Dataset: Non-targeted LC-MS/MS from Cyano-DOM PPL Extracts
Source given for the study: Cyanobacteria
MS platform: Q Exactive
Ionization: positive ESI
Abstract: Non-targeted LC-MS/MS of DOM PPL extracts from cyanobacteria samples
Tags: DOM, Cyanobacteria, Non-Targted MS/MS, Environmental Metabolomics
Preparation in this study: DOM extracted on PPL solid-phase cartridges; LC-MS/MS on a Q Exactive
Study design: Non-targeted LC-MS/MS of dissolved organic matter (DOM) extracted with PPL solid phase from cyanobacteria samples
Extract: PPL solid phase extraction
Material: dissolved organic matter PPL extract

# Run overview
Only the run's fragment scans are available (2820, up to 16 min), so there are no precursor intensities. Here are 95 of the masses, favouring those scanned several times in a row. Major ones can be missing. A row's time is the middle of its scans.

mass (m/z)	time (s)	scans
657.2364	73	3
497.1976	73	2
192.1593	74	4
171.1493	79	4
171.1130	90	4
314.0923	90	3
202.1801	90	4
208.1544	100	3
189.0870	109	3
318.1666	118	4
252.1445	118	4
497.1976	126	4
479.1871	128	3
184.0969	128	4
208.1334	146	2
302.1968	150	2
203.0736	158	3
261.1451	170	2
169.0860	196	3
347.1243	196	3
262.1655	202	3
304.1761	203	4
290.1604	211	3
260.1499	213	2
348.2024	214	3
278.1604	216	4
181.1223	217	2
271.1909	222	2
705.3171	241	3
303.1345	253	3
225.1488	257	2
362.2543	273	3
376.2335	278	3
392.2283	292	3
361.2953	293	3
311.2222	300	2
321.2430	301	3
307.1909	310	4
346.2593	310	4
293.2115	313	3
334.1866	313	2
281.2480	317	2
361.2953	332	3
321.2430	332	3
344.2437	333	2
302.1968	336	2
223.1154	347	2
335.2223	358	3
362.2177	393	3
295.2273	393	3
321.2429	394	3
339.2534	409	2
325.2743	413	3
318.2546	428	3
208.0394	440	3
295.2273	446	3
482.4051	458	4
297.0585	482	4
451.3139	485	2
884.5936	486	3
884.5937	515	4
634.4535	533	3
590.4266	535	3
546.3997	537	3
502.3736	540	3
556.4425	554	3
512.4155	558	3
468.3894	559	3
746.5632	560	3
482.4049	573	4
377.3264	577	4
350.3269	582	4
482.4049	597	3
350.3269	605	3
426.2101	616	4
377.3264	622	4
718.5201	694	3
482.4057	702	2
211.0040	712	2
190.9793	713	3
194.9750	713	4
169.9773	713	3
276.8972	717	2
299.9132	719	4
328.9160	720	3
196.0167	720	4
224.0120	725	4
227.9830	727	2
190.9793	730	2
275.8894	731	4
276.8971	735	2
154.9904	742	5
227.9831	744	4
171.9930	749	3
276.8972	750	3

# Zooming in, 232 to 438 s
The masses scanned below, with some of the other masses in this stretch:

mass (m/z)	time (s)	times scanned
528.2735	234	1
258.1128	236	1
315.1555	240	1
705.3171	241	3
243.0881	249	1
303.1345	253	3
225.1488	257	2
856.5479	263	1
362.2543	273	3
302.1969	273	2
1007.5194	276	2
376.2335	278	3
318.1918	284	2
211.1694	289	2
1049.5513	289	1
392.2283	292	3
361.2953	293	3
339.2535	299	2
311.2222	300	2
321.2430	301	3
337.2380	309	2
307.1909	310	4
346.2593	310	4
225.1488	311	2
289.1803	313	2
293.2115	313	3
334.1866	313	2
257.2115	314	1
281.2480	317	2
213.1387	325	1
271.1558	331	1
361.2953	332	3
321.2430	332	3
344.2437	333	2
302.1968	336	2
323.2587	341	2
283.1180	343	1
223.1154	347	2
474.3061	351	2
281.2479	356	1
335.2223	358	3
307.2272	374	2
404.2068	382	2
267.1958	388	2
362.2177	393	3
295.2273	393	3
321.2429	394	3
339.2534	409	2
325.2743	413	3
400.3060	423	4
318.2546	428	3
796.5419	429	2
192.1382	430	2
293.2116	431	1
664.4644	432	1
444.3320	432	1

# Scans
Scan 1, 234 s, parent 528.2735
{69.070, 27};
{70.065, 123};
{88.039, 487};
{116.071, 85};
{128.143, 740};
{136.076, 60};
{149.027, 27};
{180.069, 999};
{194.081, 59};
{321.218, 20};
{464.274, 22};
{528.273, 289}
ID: Ion formula probably C25H42N3O7S+.
Fragment ions: 70.065 = C4H8N+; 88.039 = C3H6NO2+; 116.071 = C5H10NO2+; 128.143 = C8H18N+; 136.076 = C8H10NO+; 180.069 = C6H14NO3S+; 194.081 = C10H12NO3+; 528.273 = C25H42N3O7S+ (precursor)

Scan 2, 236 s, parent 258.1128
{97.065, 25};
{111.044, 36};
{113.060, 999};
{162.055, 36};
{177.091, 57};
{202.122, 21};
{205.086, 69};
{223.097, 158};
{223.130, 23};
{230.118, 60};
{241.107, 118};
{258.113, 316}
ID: Ion formula probably C15H16NO3+. This ion alone may not settle the call.
Fragment ions: 113.060 = C6H9O2+ loss of C9H7NO; 177.091 = C11H13O2+ loss of C4H3NO; 205.086 = C12H13O3+ loss of C3H3N; 230.118 = C14H16NO2+ loss of CO; 258.113 = C15H16NO3+ (precursor)

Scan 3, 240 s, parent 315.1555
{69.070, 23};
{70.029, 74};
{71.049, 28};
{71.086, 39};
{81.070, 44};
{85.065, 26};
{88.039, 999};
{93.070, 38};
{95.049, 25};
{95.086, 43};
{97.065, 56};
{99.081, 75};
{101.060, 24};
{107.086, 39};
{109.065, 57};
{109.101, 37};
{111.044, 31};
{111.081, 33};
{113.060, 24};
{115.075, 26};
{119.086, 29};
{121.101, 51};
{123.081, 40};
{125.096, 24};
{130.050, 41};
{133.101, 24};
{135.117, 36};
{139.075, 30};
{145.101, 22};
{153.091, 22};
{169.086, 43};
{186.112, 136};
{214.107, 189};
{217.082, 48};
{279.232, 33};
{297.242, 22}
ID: C14H23N2O6+; most likely C14H22N2O6 as [M+H]+. No structure assigned. Class: Carboxylic acids and derivatives.
Fragment ions: 70.029 = C3H4NO+; 81.070 = C6H9+; 88.039 = C3H6NO2+; 95.086 = C7H11+; 97.065 = C6H9O+; 99.081 = C6H11O+; 109.065 = C7H9O+; 121.101 = C9H13+ loss of C5H10N2O6; 123.081 = C8H11O+ loss of C6H12N2O5; 130.050 = C5H8NO3+ loss of C9H15NO3; 169.086 = C9H13O3+ loss of C5H10N2O3; 186.112 = C9H16NO3+ loss of C5H7NO3; 214.107 = C10H16NO4+ loss of C4H7NO2; 217.082 = C8H13N2O5+ loss of C6H10O

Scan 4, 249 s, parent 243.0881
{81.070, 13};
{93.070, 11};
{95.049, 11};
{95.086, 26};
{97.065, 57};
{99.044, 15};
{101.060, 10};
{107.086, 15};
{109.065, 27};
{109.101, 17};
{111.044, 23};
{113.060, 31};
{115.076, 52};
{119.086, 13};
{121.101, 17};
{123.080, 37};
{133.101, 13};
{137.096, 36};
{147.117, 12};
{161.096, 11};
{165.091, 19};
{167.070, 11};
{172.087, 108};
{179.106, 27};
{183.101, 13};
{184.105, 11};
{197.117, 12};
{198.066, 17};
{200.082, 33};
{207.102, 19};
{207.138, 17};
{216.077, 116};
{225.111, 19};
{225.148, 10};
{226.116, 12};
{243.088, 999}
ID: Tentatively lumichrome, Cc1cc2nc3[nH]c(=O)[nH]c(=O)c3nc2cc1C (C12H10N4O2, [M+H]+).

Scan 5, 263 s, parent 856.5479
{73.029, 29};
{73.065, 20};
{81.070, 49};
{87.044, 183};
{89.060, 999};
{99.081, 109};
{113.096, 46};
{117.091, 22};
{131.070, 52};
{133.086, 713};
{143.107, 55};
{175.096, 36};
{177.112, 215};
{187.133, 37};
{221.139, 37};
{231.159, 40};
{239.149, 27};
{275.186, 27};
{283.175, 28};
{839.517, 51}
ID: Ion formula probably C38H82NO19+. Class: Organooxygen compounds.
Candidates for C38H78O19 [M+NH4]+, with the chance of each: 8% CCC(CO)(COCCOCCOCCOCCOCCOCCOCCOCCO)COCCOCCOCCOCCOCCOCCOCCOCCO (in silico); 4% OCCOCCOCCOCCOCCOCCOCCOCCOCCCCOCCOCCOCCOCCOCCOCCOCCOCCOCCO; 88% none of these
Fragment ions: 81.070 = C6H9+; 87.044 = C4H7O2+; 89.060 = C4H9O2+; 99.081 = C6H11O+; 113.096 = C7H13O+; 131.070 = C6H11O3+; 133.086 = C6H13O3+; 143.107 = C8H15O2+; 177.112 = C8H17O4+; 231.159 = C12H23O4+; 839.517 = C38H79O19+ loss of NH3

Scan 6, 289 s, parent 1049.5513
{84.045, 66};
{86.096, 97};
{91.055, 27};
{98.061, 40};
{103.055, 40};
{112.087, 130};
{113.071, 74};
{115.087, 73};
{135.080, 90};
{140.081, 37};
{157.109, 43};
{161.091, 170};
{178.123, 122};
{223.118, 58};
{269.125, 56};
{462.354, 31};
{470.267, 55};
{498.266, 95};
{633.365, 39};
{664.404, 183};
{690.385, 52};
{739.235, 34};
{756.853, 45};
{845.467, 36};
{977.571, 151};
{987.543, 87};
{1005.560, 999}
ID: Neutral losses: CO2 to 1005.560. Low-mass fragments fit 161.091 C6H13N2O3+, 135.080 C9H11O+, 115.087 C5H11N2O+, 113.071 C5H9N2O+, 86.096 C5H12N+, 84.045 C4H6NO+. No confident formula. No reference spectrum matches.

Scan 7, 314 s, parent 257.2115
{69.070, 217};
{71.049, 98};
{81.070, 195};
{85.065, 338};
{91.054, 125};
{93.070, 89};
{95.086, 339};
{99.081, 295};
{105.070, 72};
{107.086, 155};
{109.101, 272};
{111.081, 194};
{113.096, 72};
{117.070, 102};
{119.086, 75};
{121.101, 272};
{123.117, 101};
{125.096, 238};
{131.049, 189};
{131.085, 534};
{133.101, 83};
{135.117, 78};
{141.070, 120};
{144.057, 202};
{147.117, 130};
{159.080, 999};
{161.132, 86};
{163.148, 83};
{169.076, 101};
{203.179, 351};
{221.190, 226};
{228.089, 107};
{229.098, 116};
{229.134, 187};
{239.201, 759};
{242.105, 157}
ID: The ion is C15H29O3+.
Fragment ions: 69.070 = C5H9+ loss of C10H20O3; 71.049 = C4H7O+ loss of C11H22O2; 81.070 = C6H9+ loss of C9H20O3; 85.065 = C5H9O+ loss of C10H20O2; 91.054 = C7H7+; 93.070 = C7H9+; 95.086 = C7H11+ loss of C8H18O3; 99.081 = C6H11O+ loss of C9H18O2; 105.070 = C8H9+; 107.086 = C8H11+; 109.101 = C8H13+ loss of C7H16O3; 111.081 = C7H11O+ loss of C8H18O2; 113.096 = C7H13O+ loss of C8H16O2; 117.070 = C9H9+; 119.086 = C9H11+; 121.101 = C9H13+; 123.117 = C9H15+ loss of C6H14O3; 125.096 = C8H13O+ loss of C7H16O2; 131.085 = C10H11+; 133.101 = C10H13+; 135.117 = C10H15+; 161.132 = C12H17+; 163.148 = C12H19+; 203.179 = C15H23+ loss of 3 H2O; 221.190 = C15H25O+ loss of 2 H2O; 239.201 = C15H27O2+ loss of H2O

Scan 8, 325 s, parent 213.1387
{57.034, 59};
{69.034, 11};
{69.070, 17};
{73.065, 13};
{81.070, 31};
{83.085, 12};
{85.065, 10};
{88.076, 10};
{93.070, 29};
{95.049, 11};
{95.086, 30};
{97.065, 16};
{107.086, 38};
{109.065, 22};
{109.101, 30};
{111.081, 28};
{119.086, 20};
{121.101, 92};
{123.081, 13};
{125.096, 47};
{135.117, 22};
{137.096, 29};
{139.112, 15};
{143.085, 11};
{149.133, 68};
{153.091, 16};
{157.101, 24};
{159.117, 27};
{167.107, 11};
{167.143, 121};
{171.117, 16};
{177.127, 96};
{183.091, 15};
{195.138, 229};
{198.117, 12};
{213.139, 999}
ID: Low-mass fragments fit 171.117 C13H15+, 159.117 C12H15+, 157.101 C12H13+, 149.133 C11H17+, 135.117 C10H15+, 121.101 C9H13+, 119.086 C9H11+, 109.101 C8H13+, 107.086 C8H11+, 93.070 C7H9+, 83.085 C6H11+, 81.070 C6H9+, 69.070 C5H9+. No confident formula. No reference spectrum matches.

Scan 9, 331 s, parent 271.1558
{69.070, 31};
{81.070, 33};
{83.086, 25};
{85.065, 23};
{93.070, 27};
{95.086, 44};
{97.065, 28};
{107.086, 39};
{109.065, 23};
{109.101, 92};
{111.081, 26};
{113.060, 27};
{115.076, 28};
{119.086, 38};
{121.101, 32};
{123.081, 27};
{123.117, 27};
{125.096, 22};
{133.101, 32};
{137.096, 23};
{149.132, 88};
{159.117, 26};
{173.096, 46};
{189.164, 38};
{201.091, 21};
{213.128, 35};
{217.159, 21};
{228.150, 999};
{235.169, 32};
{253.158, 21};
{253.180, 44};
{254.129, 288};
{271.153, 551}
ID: Neutral losses: NH3 to 254.129, HNCO to 228.150. Formula candidates: C15H19N4O+, score 0.87. The first would be C15H18N4O as [M+H]+. Assuming C15H19N4O+: peaks explained: 254.129 C15H16N3O+, 228.150 C14H18N3+, 173.096 C12H13O+, 149.132 C11H17+, 109.101 C8H13+, 95.086 C7H11+. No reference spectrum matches.

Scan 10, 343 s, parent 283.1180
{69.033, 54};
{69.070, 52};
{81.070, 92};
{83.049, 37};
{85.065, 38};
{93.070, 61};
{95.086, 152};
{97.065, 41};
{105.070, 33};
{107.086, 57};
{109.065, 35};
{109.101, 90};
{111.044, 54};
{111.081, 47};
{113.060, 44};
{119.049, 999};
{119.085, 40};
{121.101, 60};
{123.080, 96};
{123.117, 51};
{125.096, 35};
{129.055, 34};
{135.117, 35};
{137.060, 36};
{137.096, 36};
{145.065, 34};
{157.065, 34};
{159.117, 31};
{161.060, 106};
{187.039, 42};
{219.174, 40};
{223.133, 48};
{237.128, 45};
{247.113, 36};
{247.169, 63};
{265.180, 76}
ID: C14H19O6+; most likely C14H18O6 as [M+H]+. No structure assigned.
Fragment ions: 69.033 = C4H5O+; 69.070 = C5H9+; 81.070 = C6H9+; 93.070 = C7H9+ loss of C7H10O6; 95.086 = C7H11+ loss of C7H8O6; 97.065 = C6H9O+ loss of C8H10O5; 107.086 = C8H11+ loss of C6H8O6; 109.101 = C8H13+ loss of C6H6O6; 111.044 = C6H7O2+ loss of C8H12O4; 111.081 = C7H11O+ loss of C7H8O5; 113.060 = C6H9O2+ loss of C8H10O4; 119.049 = C8H7O+ loss of C6H12O5; 119.085 = C9H11+ loss of C5H8O6; 121.101 = C9H13+ loss of C5H6O6; 123.080 = C8H11O+ loss of C6H8O5; 123.117 = C9H15+ loss of C5H4O6; 161.060 = C10H9O2+ loss of C4H10O4; 187.039 = C11H7O3+

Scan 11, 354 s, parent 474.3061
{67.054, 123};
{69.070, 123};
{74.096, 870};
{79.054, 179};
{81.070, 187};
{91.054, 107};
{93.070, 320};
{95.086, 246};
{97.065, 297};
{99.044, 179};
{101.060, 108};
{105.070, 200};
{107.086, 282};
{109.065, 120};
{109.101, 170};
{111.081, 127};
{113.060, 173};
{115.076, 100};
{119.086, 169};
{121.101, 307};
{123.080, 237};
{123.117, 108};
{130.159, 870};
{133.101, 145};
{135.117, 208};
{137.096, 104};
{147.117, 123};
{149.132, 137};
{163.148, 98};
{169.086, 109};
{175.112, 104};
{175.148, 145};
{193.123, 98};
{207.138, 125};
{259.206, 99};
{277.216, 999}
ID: The ion is C24H44NO8+. This scan alone may not settle the call.
Fragment ions: 67.054 = C5H7+; 69.070 = C5H9+; 79.054 = C6H7+; 81.070 = C6H9+; 91.054 = C7H7+; 93.070 = C7H9+; 95.086 = C7H11+; 97.065 = C6H9O+; 99.044 = C5H7O2+; 101.060 = C5H9O2+; 105.070 = C8H9+; 107.086 = C8H11+; 109.065 = C7H9O+; 109.101 = C8H13+; 111.081 = C7H11O+; 113.060 = C6H9O2+; 115.076 = C6H11O2+; 119.086 = C9H11+; 121.101 = C9H13+; 123.080 = C8H11O+; 123.117 = C9H15+; 133.101 = C10H13+; 135.117 = C10H15+; 137.096 = C9H13O+; 147.117 = C11H15+; 149.132 = C11H17+; 163.148 = C12H19+; 169.086 = C9H13O3+; 175.112 = C12H15O+; 175.148 = C13H19+; 193.123 = C12H17O2+; 207.138 = C13H19O2+; 259.206 = C18H27O+; 277.216 = C18H29O2+ loss of C6H15NO6

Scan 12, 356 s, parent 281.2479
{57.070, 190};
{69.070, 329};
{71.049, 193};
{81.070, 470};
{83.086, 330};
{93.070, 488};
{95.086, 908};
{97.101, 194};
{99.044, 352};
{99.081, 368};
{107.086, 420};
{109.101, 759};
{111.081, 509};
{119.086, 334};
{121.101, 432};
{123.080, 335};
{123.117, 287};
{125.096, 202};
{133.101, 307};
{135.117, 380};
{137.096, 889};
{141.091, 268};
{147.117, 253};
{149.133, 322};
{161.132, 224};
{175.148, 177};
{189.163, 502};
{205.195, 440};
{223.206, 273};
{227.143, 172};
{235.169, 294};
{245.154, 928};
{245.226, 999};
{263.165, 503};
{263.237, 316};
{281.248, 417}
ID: C18H33O2+; most likely C18H32O2 as [M+H]+. No structure assigned.
Fragment ions: 57.070 = C4H9+; 69.070 = C5H9+; 71.049 = C4H7O+; 81.070 = C6H9+; 83.086 = C6H11+ loss of C12H22O2; 93.070 = C7H9+ loss of C11H24O2; 95.086 = C7H11+ loss of C11H22O2; 97.101 = C7H13+ loss of C11H20O2; 99.044 = C5H7O2+ loss of C13H26; 99.081 = C6H11O+ loss of C12H22O; 107.086 = C8H11+ loss of C10H22O2; 109.101 = C8H13+ loss of C10H20O2; 111.081 = C7H11O+ loss of C11H22O; 119.086 = C9H11+; 121.101 = C9H13+ loss of C9H20O2; 123.080 = C8H11O+ loss of C10H22O; 123.117 = C9H15+ loss of C9H18O2; 125.096 = C8H13O+ loss of C10H20O; 133.101 = C10H13+; 135.117 = C10H15+ loss of C8H18O2; 137.096 = C9H13O+ loss of C9H20O; 141.091 = C8H13O2+ loss of C10H20; 147.117 = C11H15+; 149.133 = C11H17+ loss of C7H16O2; 205.195 = C15H25+ loss of C3H8O2; 223.206 = C15H27O+ loss of C3H6O; 245.226 = C18H29+ loss of 2 H2O; 263.237 = C18H31O+ loss of H2O; 281.248 = C18H33O2+ (precursor)

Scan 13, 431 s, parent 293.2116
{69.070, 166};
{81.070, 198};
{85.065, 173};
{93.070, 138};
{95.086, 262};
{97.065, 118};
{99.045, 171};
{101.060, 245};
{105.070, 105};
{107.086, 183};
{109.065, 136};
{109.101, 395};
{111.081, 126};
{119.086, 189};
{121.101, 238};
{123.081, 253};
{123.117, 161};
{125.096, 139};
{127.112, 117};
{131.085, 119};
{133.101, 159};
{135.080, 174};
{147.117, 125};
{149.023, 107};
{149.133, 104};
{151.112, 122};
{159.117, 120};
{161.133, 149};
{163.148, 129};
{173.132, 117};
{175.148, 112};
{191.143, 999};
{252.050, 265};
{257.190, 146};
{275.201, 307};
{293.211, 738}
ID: The ion is C18H29O3+.
Fragment ions: 69.070 = C5H9+; 81.070 = C6H9+; 85.065 = C5H9O+; 93.070 = C7H9+; 95.086 = C7H11+ loss of C11H18O3; 97.065 = C6H9O+ loss of C12H20O2; 99.045 = C5H7O2+ loss of C13H22O; 101.060 = C5H9O2+ loss of C13H20O; 105.070 = C8H9+ loss of C10H20O3; 107.086 = C8H11+ loss of C10H18O3; 109.065 = C7H9O+ loss of C11H20O2; 109.101 = C8H13+ loss of C10H16O3; 111.081 = C7H11O+ loss of C11H18O2; 119.086 = C9H11+ loss of C9H18O3; 121.101 = C9H13+ loss of C9H16O3; 123.081 = C8H11O+ loss of C10H18O2; 123.117 = C9H15+ loss of C9H14O3; 125.096 = C8H13O+ loss of C10H16O2; 127.112 = C8H15O+ loss of C10H14O2; 131.085 = C10H11+ loss of C8H18O3; 133.101 = C10H13+ loss of C8H16O3; 135.080 = C9H11O+ loss of C9H18O2; 147.117 = C11H15+ loss of C7H14O3; 149.133 = C11H17+ loss of C7H12O3; 151.112 = C10H15O+ loss of C8H14O2; 159.117 = C12H15+ loss of C6H14O3; 161.133 = C12H17+ loss of C6H12O3; 163.148 = C12H19+ loss of C6H10O3; 173.132 = C13H17+ loss of C5H12O3; 175.148 = C13H19+ loss of C5H10O3; 191.143 = C13H19O+ loss of C5H10O2; 257.190 = C18H25O+ loss of 2 H2O; 275.201 = C18H27O2+ loss of H2O; 293.211 = C18H29O3+ (precursor)

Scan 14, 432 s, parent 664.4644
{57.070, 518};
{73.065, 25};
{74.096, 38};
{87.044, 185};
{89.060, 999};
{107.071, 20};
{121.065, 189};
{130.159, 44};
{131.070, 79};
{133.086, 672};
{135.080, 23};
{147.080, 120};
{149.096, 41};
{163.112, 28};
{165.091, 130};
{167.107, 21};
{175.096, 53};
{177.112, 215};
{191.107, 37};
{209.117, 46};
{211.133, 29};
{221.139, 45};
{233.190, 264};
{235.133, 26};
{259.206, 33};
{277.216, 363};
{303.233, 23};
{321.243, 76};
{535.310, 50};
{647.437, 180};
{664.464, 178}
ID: Level 3: related to the [M+NH4]+ ion of Nonoxynol-9, CCCCCCCCCc1ccc(OCCOCCOCCOCCOCCOCCOCCOCCOCCO)cc1, with +CH2O (+30.0106 Da). So [M+NH4]+ of C34H62O11. The scaffold is a hypothesis.
Fragment ions: 57.070 = C4H9+; 87.044 = C4H7O2+; 89.060 = C4H9O2+; 107.071 = C4H11O3+; 121.065 = C8H9O+; 131.070 = C6H11O3+; 133.086 = C6H13O3+; 135.080 = C9H11O+; 147.080 = C10H11O+; 149.096 = C10H13O+; 163.112 = C11H15O+; 165.091 = C10H13O2+; 175.096 = C8H15O4+; 177.112 = C8H17O4+; 191.107 = C12H15O2+; 209.117 = C12H17O3+; 211.133 = C12H19O3+; 221.139 = C10H21O5+; 277.216 = C18H29O2+; 303.233 = C20H31O2+; 321.243 = C20H33O3+; 647.437 = C34H63O11+ loss of NH3; 664.464 = C34H66NO11+ (precursor)

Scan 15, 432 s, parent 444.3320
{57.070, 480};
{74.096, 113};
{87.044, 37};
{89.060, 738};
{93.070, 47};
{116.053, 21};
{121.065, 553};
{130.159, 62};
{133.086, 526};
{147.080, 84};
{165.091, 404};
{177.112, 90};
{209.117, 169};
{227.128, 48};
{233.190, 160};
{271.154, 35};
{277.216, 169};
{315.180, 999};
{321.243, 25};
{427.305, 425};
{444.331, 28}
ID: The ion is C24H46NO6+. Class: Benzene and substituted derivatives.
Fragment ions: 57.070 = C4H9+; 93.070 = C7H9+; 121.065 = C8H9O+; 147.080 = C10H11O+; 165.091 = C10H13O2+; 209.117 = C12H17O3+; 227.128 = C12H19O4+; 233.190 = C16H25O+; 315.180 = C16H27O6+ loss of C8H19N; 427.305 = C24H43O6+ loss of NH3; 444.331 = C24H46NO6+ (precursor)

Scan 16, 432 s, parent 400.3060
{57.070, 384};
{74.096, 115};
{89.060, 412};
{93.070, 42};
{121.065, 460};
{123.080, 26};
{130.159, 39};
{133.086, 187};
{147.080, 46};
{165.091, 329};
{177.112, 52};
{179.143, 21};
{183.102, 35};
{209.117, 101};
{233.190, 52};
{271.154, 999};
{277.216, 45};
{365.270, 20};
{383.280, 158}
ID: The ion is C22H42NO5+. Class: Benzene and substituted derivatives.
Fragment ions: 57.070 = C4H9+; 93.070 = C7H9+; 121.065 = C8H9O+; 147.080 = C10H11O+; 165.091 = C10H13O2+; 209.117 = C12H17O3+; 271.154 = C14H23O5+ loss of C8H19N; 383.280 = C22H39O5+ loss of NH3

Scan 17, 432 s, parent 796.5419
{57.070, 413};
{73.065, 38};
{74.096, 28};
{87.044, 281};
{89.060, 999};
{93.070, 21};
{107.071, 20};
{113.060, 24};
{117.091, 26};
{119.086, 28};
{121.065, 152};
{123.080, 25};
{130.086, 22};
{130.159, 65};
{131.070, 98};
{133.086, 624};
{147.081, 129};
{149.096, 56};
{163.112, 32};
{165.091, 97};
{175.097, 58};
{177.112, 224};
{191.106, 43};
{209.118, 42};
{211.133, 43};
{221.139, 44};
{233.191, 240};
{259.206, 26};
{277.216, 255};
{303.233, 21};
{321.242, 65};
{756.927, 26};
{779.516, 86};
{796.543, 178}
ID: C40H78NO14+; most likely C40H74O14 as [M+NH4]+. No structure assigned. Class: Benzene and substituted derivatives.
Candidates for C40H74O14 [M+NH4]+, with the chance of each: 48% Triton X-100.13, CC(C)(C)CC(C)(C)c1ccc(OCCOCCOCCOCCOCCOCCOCCOCCOCCOCCOCCOCCOCCO)cc1; 15% CCCCCCCCc1ccc(OCCOCCOCCOCCOCCOCCOCCOCCOCCOCCOCCOCCOCCO)cc1; 37% none of these
Fragment ions: 57.070 = C4H9+; 87.044 = C4H7O2+; 89.060 = C4H9O2+; 121.065 = C8H9O+; 131.070 = C6H11O3+; 133.086 = C6H13O3+; 147.081 = C10H11O+; 149.096 = C10H13O+; 165.091 = C10H13O2+; 175.097 = C8H15O4+; 177.112 = C8H17O4+; 191.106 = C12H15O2+; 209.118 = C12H17O3+; 211.133 = C12H19O3+; 221.139 = C10H21O5+; 233.191 = C16H25O+; 277.216 = C18H29O2+; 321.242 = C20H33O3+; 779.516 = C40H75O14+ loss of NH3; 796.543 = C40H78NO14+ (precursor)

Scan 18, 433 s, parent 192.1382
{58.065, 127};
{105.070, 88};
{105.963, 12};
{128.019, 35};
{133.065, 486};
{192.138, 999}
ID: The ion is C12H18NO+.
Fragment ions: 58.065 = C3H8N+ loss of C9H10O; 105.070 = C8H9+ loss of C4H9NO; 133.065 = C9H9O+ loss of C3H9N; 192.138 = C12H18NO+ (precursor)

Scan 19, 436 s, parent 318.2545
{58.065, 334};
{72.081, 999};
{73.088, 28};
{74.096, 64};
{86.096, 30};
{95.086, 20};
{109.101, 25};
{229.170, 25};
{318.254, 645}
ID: The ion is C19H32N3O+.
Fragment ions: 58.065 = C3H8N+; 72.081 = C4H10N+; 74.096 = C4H12N+; 318.254 = C19H32N3O+ (precursor)

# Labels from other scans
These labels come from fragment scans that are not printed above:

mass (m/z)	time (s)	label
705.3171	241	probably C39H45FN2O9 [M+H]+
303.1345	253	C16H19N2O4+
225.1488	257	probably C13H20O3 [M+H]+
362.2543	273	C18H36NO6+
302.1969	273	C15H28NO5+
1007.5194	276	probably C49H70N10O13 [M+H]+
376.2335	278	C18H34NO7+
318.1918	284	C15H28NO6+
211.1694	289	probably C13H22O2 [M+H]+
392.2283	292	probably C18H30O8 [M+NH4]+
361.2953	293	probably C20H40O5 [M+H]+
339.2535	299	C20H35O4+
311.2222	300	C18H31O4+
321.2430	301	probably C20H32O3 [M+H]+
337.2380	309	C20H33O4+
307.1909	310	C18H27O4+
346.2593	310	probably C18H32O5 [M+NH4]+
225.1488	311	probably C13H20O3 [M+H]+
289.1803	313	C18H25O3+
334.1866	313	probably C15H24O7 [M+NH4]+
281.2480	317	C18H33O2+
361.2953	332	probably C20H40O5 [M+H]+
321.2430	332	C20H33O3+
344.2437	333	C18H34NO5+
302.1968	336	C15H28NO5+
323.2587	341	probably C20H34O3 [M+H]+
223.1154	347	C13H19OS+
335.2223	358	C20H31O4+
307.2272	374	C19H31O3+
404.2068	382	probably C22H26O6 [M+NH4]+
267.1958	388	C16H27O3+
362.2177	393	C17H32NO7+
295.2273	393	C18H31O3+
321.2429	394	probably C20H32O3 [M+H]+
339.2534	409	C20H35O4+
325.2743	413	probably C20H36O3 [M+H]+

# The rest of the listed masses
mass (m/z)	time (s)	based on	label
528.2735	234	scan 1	tentatively C25H42N3O7S+
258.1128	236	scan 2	tentatively C15H16NO3+
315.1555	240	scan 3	probably C14H22N2O6 [M+H]+
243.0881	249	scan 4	tentatively lumichrome, C12H10N4O2 [M+H]+
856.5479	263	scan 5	tentatively C38H82NO19+, in a PEG-type series, so probably a contaminant
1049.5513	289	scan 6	no label
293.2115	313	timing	probably [M+H-2H2O]+ of the molecule that gives 346.2593 (C18H32O5)
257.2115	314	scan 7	C15H29O3+
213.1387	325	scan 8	no label
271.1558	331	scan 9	no label
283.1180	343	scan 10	probably C14H18O6 [M+H]+
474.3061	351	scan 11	probably C24H44NO8+
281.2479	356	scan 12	probably C18H32O2 [M+H]+
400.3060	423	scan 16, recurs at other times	C22H42NO5+ (perhaps background, or a peak's tail)
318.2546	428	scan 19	C19H32N3O+
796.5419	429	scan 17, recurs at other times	probably C40H74O14 [M+NH4]+ (perhaps background, or a peak's tail)
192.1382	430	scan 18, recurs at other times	C12H18NO+ (perhaps background, or a peak's tail)
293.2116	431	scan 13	C18H29O3+
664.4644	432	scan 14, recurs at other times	probably C34H62O11 [M+NH4]+ (perhaps background, or a peak's tail)
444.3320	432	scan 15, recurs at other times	C24H46NO6+ (perhaps background, or a peak's tail)

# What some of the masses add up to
- At 310 s, 2 masses probably come from one molecule, C18H32O5: 346.2593 [M+NH4]+ and 293.2115 [M+H-2H2O]+.